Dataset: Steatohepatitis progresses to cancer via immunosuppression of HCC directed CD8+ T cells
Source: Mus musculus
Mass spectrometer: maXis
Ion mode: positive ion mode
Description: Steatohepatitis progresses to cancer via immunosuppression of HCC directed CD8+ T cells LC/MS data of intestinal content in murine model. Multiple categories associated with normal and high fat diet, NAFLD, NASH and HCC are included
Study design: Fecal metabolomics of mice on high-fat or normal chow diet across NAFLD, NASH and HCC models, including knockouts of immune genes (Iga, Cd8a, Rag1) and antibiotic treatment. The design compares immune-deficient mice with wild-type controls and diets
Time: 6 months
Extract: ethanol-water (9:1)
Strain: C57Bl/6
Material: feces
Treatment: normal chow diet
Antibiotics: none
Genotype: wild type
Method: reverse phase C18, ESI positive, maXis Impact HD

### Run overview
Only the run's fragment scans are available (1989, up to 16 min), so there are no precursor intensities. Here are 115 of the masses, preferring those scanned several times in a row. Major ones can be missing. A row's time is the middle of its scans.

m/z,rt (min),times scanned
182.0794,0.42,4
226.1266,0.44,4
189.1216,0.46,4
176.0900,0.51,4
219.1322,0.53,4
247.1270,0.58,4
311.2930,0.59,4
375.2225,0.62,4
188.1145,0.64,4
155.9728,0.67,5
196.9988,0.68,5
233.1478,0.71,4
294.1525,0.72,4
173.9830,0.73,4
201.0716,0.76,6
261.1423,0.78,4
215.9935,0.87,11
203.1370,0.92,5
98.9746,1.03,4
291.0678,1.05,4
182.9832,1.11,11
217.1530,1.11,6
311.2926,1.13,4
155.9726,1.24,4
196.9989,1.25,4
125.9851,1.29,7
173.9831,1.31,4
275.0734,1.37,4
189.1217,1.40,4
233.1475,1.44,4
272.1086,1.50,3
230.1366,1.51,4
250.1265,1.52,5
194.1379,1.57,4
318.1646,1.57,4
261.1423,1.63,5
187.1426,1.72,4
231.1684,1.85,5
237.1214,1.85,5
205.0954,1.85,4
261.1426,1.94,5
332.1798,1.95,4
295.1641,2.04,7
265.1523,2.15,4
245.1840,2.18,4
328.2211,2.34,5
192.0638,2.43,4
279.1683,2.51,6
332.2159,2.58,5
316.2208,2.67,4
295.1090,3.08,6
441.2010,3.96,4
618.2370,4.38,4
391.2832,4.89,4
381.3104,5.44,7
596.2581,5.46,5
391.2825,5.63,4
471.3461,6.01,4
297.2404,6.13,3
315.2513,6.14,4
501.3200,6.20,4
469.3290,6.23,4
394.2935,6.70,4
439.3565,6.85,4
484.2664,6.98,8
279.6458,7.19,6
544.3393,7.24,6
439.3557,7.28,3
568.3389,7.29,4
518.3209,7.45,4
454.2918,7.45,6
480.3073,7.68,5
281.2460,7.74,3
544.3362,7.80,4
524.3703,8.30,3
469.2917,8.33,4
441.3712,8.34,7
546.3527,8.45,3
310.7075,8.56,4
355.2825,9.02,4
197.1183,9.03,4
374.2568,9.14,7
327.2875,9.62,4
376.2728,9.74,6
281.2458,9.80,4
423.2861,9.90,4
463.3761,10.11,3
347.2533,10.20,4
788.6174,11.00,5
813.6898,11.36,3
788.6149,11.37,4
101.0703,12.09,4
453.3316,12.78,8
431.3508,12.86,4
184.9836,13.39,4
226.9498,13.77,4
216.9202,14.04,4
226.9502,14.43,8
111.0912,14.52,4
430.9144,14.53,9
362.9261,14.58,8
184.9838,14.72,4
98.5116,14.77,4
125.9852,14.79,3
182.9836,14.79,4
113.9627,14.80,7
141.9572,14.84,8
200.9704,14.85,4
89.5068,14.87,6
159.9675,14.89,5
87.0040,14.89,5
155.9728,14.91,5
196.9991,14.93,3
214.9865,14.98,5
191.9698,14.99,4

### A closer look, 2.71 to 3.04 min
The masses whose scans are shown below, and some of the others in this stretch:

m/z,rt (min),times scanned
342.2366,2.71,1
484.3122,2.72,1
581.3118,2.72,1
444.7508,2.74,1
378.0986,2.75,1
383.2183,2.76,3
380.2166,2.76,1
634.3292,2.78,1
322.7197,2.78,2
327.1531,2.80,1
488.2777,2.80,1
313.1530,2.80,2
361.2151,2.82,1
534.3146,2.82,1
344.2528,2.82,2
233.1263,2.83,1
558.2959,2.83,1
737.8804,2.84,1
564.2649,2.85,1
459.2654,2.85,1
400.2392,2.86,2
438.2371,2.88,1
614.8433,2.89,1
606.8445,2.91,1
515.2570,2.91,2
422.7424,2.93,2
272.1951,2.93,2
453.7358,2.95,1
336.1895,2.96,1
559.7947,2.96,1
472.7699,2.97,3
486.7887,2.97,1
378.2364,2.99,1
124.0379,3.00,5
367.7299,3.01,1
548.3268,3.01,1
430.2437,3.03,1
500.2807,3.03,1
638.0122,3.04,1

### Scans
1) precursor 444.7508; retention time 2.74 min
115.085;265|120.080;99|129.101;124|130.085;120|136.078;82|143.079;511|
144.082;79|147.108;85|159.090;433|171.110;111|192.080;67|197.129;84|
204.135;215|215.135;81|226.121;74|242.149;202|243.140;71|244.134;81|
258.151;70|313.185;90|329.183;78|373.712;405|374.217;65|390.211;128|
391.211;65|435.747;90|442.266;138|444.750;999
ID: Low-mass fragments fit 115.085 C5H11N2O+. No confident formula. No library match.

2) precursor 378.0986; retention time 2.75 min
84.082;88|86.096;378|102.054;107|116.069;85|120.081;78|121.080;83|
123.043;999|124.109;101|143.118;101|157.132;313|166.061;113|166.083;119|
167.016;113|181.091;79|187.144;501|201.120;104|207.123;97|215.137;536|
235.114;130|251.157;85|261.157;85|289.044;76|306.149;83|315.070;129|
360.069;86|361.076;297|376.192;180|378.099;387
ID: Low-mass fragments fit 143.118 C7H15N2O+, 116.069 C5H10NO2+, 102.054 C4H8NO2+, 86.096 C5H12N+. Possible markers: 86.096 (leucine or isoleucine immonium). No confident formula. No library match.

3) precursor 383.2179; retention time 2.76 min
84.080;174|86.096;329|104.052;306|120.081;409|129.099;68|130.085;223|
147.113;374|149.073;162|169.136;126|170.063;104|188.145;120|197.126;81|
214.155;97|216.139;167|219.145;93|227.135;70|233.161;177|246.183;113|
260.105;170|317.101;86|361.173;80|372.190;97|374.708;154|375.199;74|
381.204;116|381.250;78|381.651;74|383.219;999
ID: Low-mass fragments fit 86.096 C5H12N+, 84.080 C5H10N+. Possible markers: 86.096 (leucine or isoleucine immonium), 84.080 (lysine or pipecolate immonium). No confident formula. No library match.

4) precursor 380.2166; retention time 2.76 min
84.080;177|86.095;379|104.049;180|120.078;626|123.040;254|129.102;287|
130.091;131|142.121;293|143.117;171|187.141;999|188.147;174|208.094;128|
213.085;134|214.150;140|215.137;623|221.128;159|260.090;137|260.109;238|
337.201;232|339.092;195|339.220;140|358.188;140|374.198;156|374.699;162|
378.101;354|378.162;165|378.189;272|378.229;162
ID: Likely formula C19H29N3O5 ([M+H]+, ion C19H30N3O5+). Estimated probability 0.90. Class: Polypeptides. This scan alone may not settle the call.
Annotated peaks: m/z 221.128 C12H17N2O2+ (loss of C7H13NO3); m/z 215.137 C10H19N2O3+ (loss of C9H11NO2); m/z 213.085 C9H13N2O4+ (loss of C10H17NO); m/z 208.094 C11H14NO3+ (loss of C8H16N2O2); m/z 187.141 C9H19N2O2+ (loss of C10H11NO3); m/z 143.117 C7H15N2O+; m/z 142.121 C8H16NO+; m/z 129.102 C6H13N2O+; m/z 123.040 C2H7N2O4+; m/z 104.049 C7H6N+; m/z 86.095 C5H12N+; m/z 84.080 C5H10N+

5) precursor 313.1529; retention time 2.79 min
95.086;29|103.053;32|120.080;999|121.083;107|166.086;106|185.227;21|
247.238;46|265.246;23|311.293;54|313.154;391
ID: Tentatively Phe-Phe, NC(Cc1ccccc1)C(=O)NC(Cc1ccccc1)C(=O)O or a related isomer (C18H20N2O3, [M+H]+). This scan alone may not settle the call. Estimated probability 0.52.
Annotated peaks: m/z 313.154 C18H21N2O3+ (precursor); m/z 166.086 C9H12NO2+ (loss of C9H9NO); m/z 120.080 C8H10N+ (loss of C10H11NO3)
Candidates for C18H20N2O3 [M+H]+, with the chance of each: Phe-Phe, NC(Cc1ccccc1)C(=O)NC(Cc1ccccc1)C(=O)O 0.32; not listed 0.68

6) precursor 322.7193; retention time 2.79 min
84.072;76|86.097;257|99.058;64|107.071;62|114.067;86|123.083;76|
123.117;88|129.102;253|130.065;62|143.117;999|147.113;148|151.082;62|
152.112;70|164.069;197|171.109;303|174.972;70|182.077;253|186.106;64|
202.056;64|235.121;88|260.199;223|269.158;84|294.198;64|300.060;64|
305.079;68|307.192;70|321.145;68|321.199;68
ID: Low-mass fragments fit 86.097 C5H12N+. Possible markers: 86.097 (leucine or isoleucine immonium). No confident formula. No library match.

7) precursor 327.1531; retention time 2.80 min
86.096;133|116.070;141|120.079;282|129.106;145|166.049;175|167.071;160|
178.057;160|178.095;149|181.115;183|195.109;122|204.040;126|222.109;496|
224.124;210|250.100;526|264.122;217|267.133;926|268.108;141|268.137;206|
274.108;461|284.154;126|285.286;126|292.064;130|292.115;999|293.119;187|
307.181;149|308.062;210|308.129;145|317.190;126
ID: Ion formula probably C15H23N2O6+. This scan alone may not settle the call. Estimated probability 0.72.
Annotated peaks: m/z 292.115 C15H18NO5+ (loss of H2O + NH3); m/z 274.108 C15H16NO4+ (loss of 2 H2O + NH3); m/z 267.133 C13H19N2O4+ (loss of C2H4O2); m/z 264.122 C14H18NO4+ (loss of CH5NO2); m/z 181.115 C6H17N2O4+ (loss of C9H6O2); m/z 166.049 C8H8NO3+ (loss of C7H15NO3); m/z 120.079 C8H10N+; m/z 116.070 C5H10NO2+; m/z 86.096 C5H12N+

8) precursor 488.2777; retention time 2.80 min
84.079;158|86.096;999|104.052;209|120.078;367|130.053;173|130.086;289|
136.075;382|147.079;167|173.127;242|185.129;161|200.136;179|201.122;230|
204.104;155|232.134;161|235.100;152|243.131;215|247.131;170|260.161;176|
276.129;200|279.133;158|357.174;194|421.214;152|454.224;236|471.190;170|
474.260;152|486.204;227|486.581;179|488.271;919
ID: Low-mass fragments fit 86.096 C5H12N+, 84.079 C5H10N+. Possible markers: 86.096 (leucine or isoleucine immonium), 84.079 (lysine or pipecolate immonium). No confident formula. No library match.

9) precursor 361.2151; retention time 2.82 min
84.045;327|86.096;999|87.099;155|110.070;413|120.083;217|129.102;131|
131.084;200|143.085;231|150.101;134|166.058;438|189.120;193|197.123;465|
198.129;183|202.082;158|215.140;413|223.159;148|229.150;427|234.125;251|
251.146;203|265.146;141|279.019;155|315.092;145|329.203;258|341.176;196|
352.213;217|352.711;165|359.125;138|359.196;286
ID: Ion formula probably C16H30N3O6+. What was isolated is the M+1 isotope of that ion. Estimated probability 0.66.

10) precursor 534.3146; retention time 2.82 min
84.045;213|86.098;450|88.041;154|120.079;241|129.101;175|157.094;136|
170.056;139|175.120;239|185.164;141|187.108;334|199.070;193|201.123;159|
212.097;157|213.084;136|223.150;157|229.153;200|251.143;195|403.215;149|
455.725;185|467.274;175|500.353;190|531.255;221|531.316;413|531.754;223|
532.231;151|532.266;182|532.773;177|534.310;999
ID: Low-mass fragments fit 84.045 C4H6NO+. Possible markers: 84.045 (glutamate or glutamine fragment). No confident formula. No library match.

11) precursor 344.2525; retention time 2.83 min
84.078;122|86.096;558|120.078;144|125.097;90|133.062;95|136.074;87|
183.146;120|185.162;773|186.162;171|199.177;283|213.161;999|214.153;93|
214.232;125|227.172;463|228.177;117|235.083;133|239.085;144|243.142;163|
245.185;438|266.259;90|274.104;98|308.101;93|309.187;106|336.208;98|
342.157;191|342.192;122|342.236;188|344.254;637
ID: Ion formula probably C17H34N3O4+. Estimated probability 0.57.
Annotated peaks: m/z 344.254 C17H34N3O4+ (precursor); m/z 266.259 C16H32N3+ (loss of CH2O4); m/z 245.185 C12H25N2O3+ (loss of C5H9NO); m/z 227.172 C12H23N2O2+ (loss of C5H11NO2); m/z 214.153 C10H20N3O2+ (loss of C7H14O2); m/z 213.161 C16H21+; m/z 199.177 C11H23N2O+ (loss of C6H11NO3); m/z 185.162 C10H21N2O+ (loss of C7H13NO3); m/z 183.146 C10H19N2O+ (loss of C7H15NO3); m/z 136.074 C8H10NO+; m/z 86.096 C5H12N+

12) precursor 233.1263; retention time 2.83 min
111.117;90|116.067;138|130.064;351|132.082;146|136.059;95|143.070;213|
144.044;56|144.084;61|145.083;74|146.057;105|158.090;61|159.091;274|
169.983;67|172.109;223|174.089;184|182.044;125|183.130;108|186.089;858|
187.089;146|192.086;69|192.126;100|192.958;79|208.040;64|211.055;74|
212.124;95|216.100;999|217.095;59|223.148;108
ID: Likely formula C13H16N2O2 ([M+H]+, ion C13H17N2O2+). Estimated probability 0.82.
Annotated peaks: m/z 217.095 C12H13N2O2+ (loss of CH4); m/z 216.100 C13H14NO2+ (loss of NH3); m/z 186.089 C12H12NO+ (loss of CH5NO); m/z 174.089 C11H12NO+ (loss of C2H5NO); m/z 172.109 C12H14N+ (loss of CH3NO2); m/z 159.091 C10H11N2+ (loss of C3H6O2); m/z 144.044 C9H6NO+ (loss of C4H11NO); m/z 130.064 C9H8N+ (loss of C4H9NO2)
Candidates for C13H16N2O2 [M+H]+, with the chance of each: Tryptophan ethyl ester, CCOC(=O)C(N)Cc1c[nH]c2ccccc12 0.20; ethyl 2-amino-3-(1H-indol-4-yl)propanoate, CCOC(=O)C(N)Cc1cccc2[nH]ccc12 0.04; not listed 0.76

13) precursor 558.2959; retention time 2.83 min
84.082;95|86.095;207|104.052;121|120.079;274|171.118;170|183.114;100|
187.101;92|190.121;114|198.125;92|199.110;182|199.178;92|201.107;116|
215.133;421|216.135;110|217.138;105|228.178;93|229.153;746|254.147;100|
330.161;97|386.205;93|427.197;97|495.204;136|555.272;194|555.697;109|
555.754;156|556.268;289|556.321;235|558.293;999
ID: Low-mass fragments fit 86.095 C5H12N+, 84.082 C5H10N+. Possible markers: 86.095 (leucine or isoleucine immonium). No confident formula. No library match.

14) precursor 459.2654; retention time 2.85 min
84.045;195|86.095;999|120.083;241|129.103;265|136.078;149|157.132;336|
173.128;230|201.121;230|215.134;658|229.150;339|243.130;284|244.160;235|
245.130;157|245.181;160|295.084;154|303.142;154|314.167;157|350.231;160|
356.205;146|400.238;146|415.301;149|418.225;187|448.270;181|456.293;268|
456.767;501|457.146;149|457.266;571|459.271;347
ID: Likely formula C21H38N4O5S ([M+H]+, ion C21H39N4O5S+). This scan alone may not settle the call. Estimated probability 0.77.
Annotated peaks: m/z 303.142 C18H23O2S+; m/z 243.130 C11H19N2O4+; m/z 201.121 C9H17N2O3+; m/z 173.128 C8H17N2O2+; m/z 157.132 C8H17N2O+; m/z 136.078 C5H14NOS+; m/z 129.103 C6H13N2O+; m/z 120.083 C5H14NS+; m/z 86.095 C5H12N+; m/z 84.045 C4H6NO+

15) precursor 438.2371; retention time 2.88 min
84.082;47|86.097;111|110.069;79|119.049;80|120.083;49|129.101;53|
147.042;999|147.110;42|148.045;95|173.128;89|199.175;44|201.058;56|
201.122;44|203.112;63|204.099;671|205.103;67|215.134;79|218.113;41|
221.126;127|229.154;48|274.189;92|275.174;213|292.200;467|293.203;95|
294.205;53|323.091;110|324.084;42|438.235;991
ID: Likely Dicoumaroyl Spermidine, O=C(C=Cc1ccc(O)cc1)NCCCCNCCCNC(=O)C=Cc1ccc(O)cc1 (C25H31N3O4, [M+H]+). Estimated probability 0.75.
Annotated peaks: m/z 438.235 C25H32N3O4+ (precursor); m/z 292.200 C16H26N3O2+ (loss of C9H6O2); m/z 275.174 C16H23N2O2+ (loss of C9H9NO2); m/z 274.189 C16H24N3O+ (loss of C9H8O3); m/z 229.154 C11H21N2O3+; m/z 221.126 C12H17N2O2+ (*NCCCNC(=O)C=Cc1ccc(O)cc1); m/z 218.113 C8H16N3O4+; m/z 204.099 C12H14NO2+ (*CCCNC(=O)C=Cc1ccc(O)cc1); m/z 201.122 C9H17N2O3+; m/z 173.128 C8H17N2O2+; m/z 147.110 C6H15N2O2+; m/z 147.042 C9H7O2+ coumaroyl acylium; m/z 129.101 C6H13N2O+; m/z 119.049 C8H7O+ (*C=Cc1ccc(O)cc1); m/z 110.069 C5H8N3+; m/z 86.097 C5H12N+
Candidates for C25H31N3O4 [M+H]+, with the chance of each: Dicoumaroyl Spermidine, O=C(C=Cc1ccc(O)cc1)NCCCCNCCCNC(=O)C=Cc1ccc(O)cc1 0.75; O=C1CC(c2ccc(O)cc2)NCCCN(C(=O)C=Cc2ccc(O)cc2)CCCCN1 0.07; not listed 0.18

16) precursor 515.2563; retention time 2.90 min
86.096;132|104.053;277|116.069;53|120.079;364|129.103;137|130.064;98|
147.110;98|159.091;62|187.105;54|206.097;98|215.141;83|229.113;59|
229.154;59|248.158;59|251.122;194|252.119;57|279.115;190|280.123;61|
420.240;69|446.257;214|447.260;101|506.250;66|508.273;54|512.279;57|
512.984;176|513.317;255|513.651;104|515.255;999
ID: Low-mass fragments fit 147.110 C6H15N2O2+, 129.103 C6H13N2O+, 116.069 C5H10NO2+, 86.096 C5H12N+. Possible markers: 86.096 (leucine or isoleucine immonium). No confident formula. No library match.

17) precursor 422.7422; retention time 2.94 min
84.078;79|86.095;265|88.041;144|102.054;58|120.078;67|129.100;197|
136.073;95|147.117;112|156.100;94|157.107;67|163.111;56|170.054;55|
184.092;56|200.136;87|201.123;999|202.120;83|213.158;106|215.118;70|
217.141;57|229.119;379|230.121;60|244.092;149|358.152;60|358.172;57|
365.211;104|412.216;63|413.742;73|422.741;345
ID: Low-mass fragments fit 102.054 C4H8NO2+, 86.095 C5H12N+. Possible markers: 86.095 (leucine or isoleucine immonium). No confident formula. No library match.

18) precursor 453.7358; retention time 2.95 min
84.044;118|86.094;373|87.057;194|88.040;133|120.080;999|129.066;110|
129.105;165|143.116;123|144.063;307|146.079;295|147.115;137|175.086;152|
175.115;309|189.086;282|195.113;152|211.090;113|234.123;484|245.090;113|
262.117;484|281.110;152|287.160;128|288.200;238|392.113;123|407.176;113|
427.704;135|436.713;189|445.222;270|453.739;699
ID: Low-mass fragments fit 146.079 C6H12NO3+, 120.080 C8H10N+, 88.040 C3H6NO2+, 86.094 C5H12N+. Possible markers: 120.080 (phenylalanine immonium), 86.094 (leucine or isoleucine immonium). No confident formula. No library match.

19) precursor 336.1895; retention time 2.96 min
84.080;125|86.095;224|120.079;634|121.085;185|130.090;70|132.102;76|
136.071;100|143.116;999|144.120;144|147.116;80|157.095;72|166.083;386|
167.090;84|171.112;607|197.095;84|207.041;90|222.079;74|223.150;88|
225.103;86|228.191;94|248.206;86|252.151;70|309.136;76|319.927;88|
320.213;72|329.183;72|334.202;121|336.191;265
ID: Ion formula probably C17H26N3O4+. Estimated probability 0.58.
Annotated peaks: m/z 336.191 C17H26N3O4+ (precursor); m/z 207.041 C9H7N2O4+ (loss of C8H19N); m/z 197.095 C14H13O+; m/z 171.112 C8H15N2O2+ (loss of C9H11NO2); m/z 166.083 C9H12NO2+ (loss of C8H14N2O2); m/z 157.095 C7H13N2O2+ (loss of C10H13NO2); m/z 147.116 C11H15+ (loss of C6H11N3O4); m/z 143.116 C7H15N2O+ (loss of C10H11NO3); m/z 136.071 C3H10N3O3+; m/z 132.102 C6H14NO2+; m/z 120.079 C8H10N+; m/z 86.095 C5H12N+; m/z 84.080 C5H10N+
Candidates for C17H25N3O4 [M+H]+, with the chance of each: Gly-Leu-Phe, CC(C)CC(NC(=O)CN)C(=O)NC(Cc1ccccc1)C(=O)O 0.38; Leu-Gly-Phe, CC(C)CC(N)C(=O)NCC(=O)NC(Cc1ccccc1)C(=O)O 0.05; not listed 0.57

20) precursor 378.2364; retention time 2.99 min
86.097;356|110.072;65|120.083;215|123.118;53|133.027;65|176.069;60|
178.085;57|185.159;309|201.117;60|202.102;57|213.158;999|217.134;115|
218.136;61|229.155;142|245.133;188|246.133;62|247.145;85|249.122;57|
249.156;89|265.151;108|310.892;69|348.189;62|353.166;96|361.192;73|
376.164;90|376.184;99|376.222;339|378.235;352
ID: Likely formula C20H31N3O4 ([M+H]+, ion C20H32N3O4+). Estimated probability 0.93.
Annotated peaks: m/z 378.235 C20H32N3O4+ (precursor); m/z 348.189 C18H26N3O4+ (loss of C2H6); m/z 265.151 C14H21N2O3+ (loss of C6H11NO); m/z 249.156 C14H21N2O2+ (loss of C6H11NO2); m/z 249.122 C13H17N2O3+ (loss of C7H15NO); m/z 247.145 C19H19+; m/z 245.133 C19H17+; m/z 218.136 C10H20NO4+ (loss of C10H12N2); m/z 217.134 C13H17N2O+ (loss of C7H15NO3); m/z 213.158 C11H21N2O2+ (loss of C9H11NO2); m/z 178.085 C10H12NO2+; m/z 176.069 C10H10NO2+; m/z 133.027 C8H5O2+; m/z 86.097 C5H12N+
Candidates for C20H31N3O4 [M+H]+, with the chance of each: Leu-Val-Phe, CC(C)CC(N)C(=O)NC(C(=O)NC(Cc1ccccc1)C(=O)O)C(C)C 0.15; Ile-Val-Phe, CCC(C)C(N)C(=O)NC(C(=O)NC(Cc1ccccc1)C(=O)O)C(C)C 0.08; Val-Ile-Phe, CCC(C)C(NC(=O)C(N)C(C)C)C(=O)NC(Cc1ccccc1)C(=O)O 0.05; Val-Leu-Phe, CC(C)CC(NC(=O)C(N)C(C)C)C(=O)NC(Cc1ccccc1)C(=O)O 0.04; not listed 0.68

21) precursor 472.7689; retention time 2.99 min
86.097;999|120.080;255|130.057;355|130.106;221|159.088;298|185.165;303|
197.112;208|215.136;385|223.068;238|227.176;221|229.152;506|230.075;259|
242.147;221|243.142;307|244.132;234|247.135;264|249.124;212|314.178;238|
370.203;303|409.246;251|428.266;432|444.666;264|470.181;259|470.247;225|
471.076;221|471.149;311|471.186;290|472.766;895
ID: Low-mass fragments fit 86.097 C5H12N+. Possible markers: 86.097 (leucine or isoleucine immonium). No confident formula. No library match.

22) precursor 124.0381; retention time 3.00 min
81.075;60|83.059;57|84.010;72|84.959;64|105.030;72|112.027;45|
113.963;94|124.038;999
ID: Ion formula probably C6H6NO2+. This scan alone may not settle the call.

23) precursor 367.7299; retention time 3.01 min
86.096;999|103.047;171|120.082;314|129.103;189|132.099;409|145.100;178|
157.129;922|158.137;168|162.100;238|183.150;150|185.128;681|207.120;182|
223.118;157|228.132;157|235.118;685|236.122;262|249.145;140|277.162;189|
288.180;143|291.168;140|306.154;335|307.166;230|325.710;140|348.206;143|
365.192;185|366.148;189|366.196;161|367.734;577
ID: Low-mass fragments fit 158.137 C6H16N5+, 129.103 C6H13N2O+, 86.096 C5H12N+. Possible markers: 86.096 (leucine or isoleucine immonium). No confident formula. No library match.

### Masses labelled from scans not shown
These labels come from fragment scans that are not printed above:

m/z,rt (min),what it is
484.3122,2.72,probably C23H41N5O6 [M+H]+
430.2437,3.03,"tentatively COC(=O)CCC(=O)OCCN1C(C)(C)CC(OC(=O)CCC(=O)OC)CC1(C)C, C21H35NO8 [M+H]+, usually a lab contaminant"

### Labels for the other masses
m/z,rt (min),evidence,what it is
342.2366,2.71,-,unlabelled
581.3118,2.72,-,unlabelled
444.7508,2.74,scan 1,unlabelled
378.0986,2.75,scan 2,unlabelled
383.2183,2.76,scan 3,unlabelled
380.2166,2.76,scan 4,probably C19H29N3O5 [M+H]+
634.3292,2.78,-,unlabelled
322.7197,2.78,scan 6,unlabelled
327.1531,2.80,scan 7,tentatively C15H23N2O6+
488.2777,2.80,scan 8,unlabelled
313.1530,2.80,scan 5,"tentatively Phe-Phe or an isomer, C18H20N2O3 [M+H]+"
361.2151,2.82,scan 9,perhaps an isotope peak of C16H30N3O6+
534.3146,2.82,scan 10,unlabelled
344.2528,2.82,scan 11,tentatively C17H34N3O4+
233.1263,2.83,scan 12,probably C13H16N2O2 [M+H]+
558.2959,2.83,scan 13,unlabelled
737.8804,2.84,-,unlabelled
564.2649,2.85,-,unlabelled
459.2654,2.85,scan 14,probably C21H38N4O5S [M+H]+
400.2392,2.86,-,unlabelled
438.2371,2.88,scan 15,"likely Dicoumaroyl Spermidine, C25H31N3O4 [M+H]+"
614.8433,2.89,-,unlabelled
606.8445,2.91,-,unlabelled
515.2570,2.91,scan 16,unlabelled
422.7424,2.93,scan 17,unlabelled
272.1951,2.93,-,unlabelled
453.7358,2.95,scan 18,unlabelled
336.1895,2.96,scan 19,tentatively C17H26N3O4+
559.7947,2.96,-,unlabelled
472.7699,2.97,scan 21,unlabelled
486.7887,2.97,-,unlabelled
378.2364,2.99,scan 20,probably C20H31N3O4 [M+H]+
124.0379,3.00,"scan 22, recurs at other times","tentatively C6H6NO2+ (perhaps background, or a peak's tail)"
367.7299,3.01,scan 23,unlabelled
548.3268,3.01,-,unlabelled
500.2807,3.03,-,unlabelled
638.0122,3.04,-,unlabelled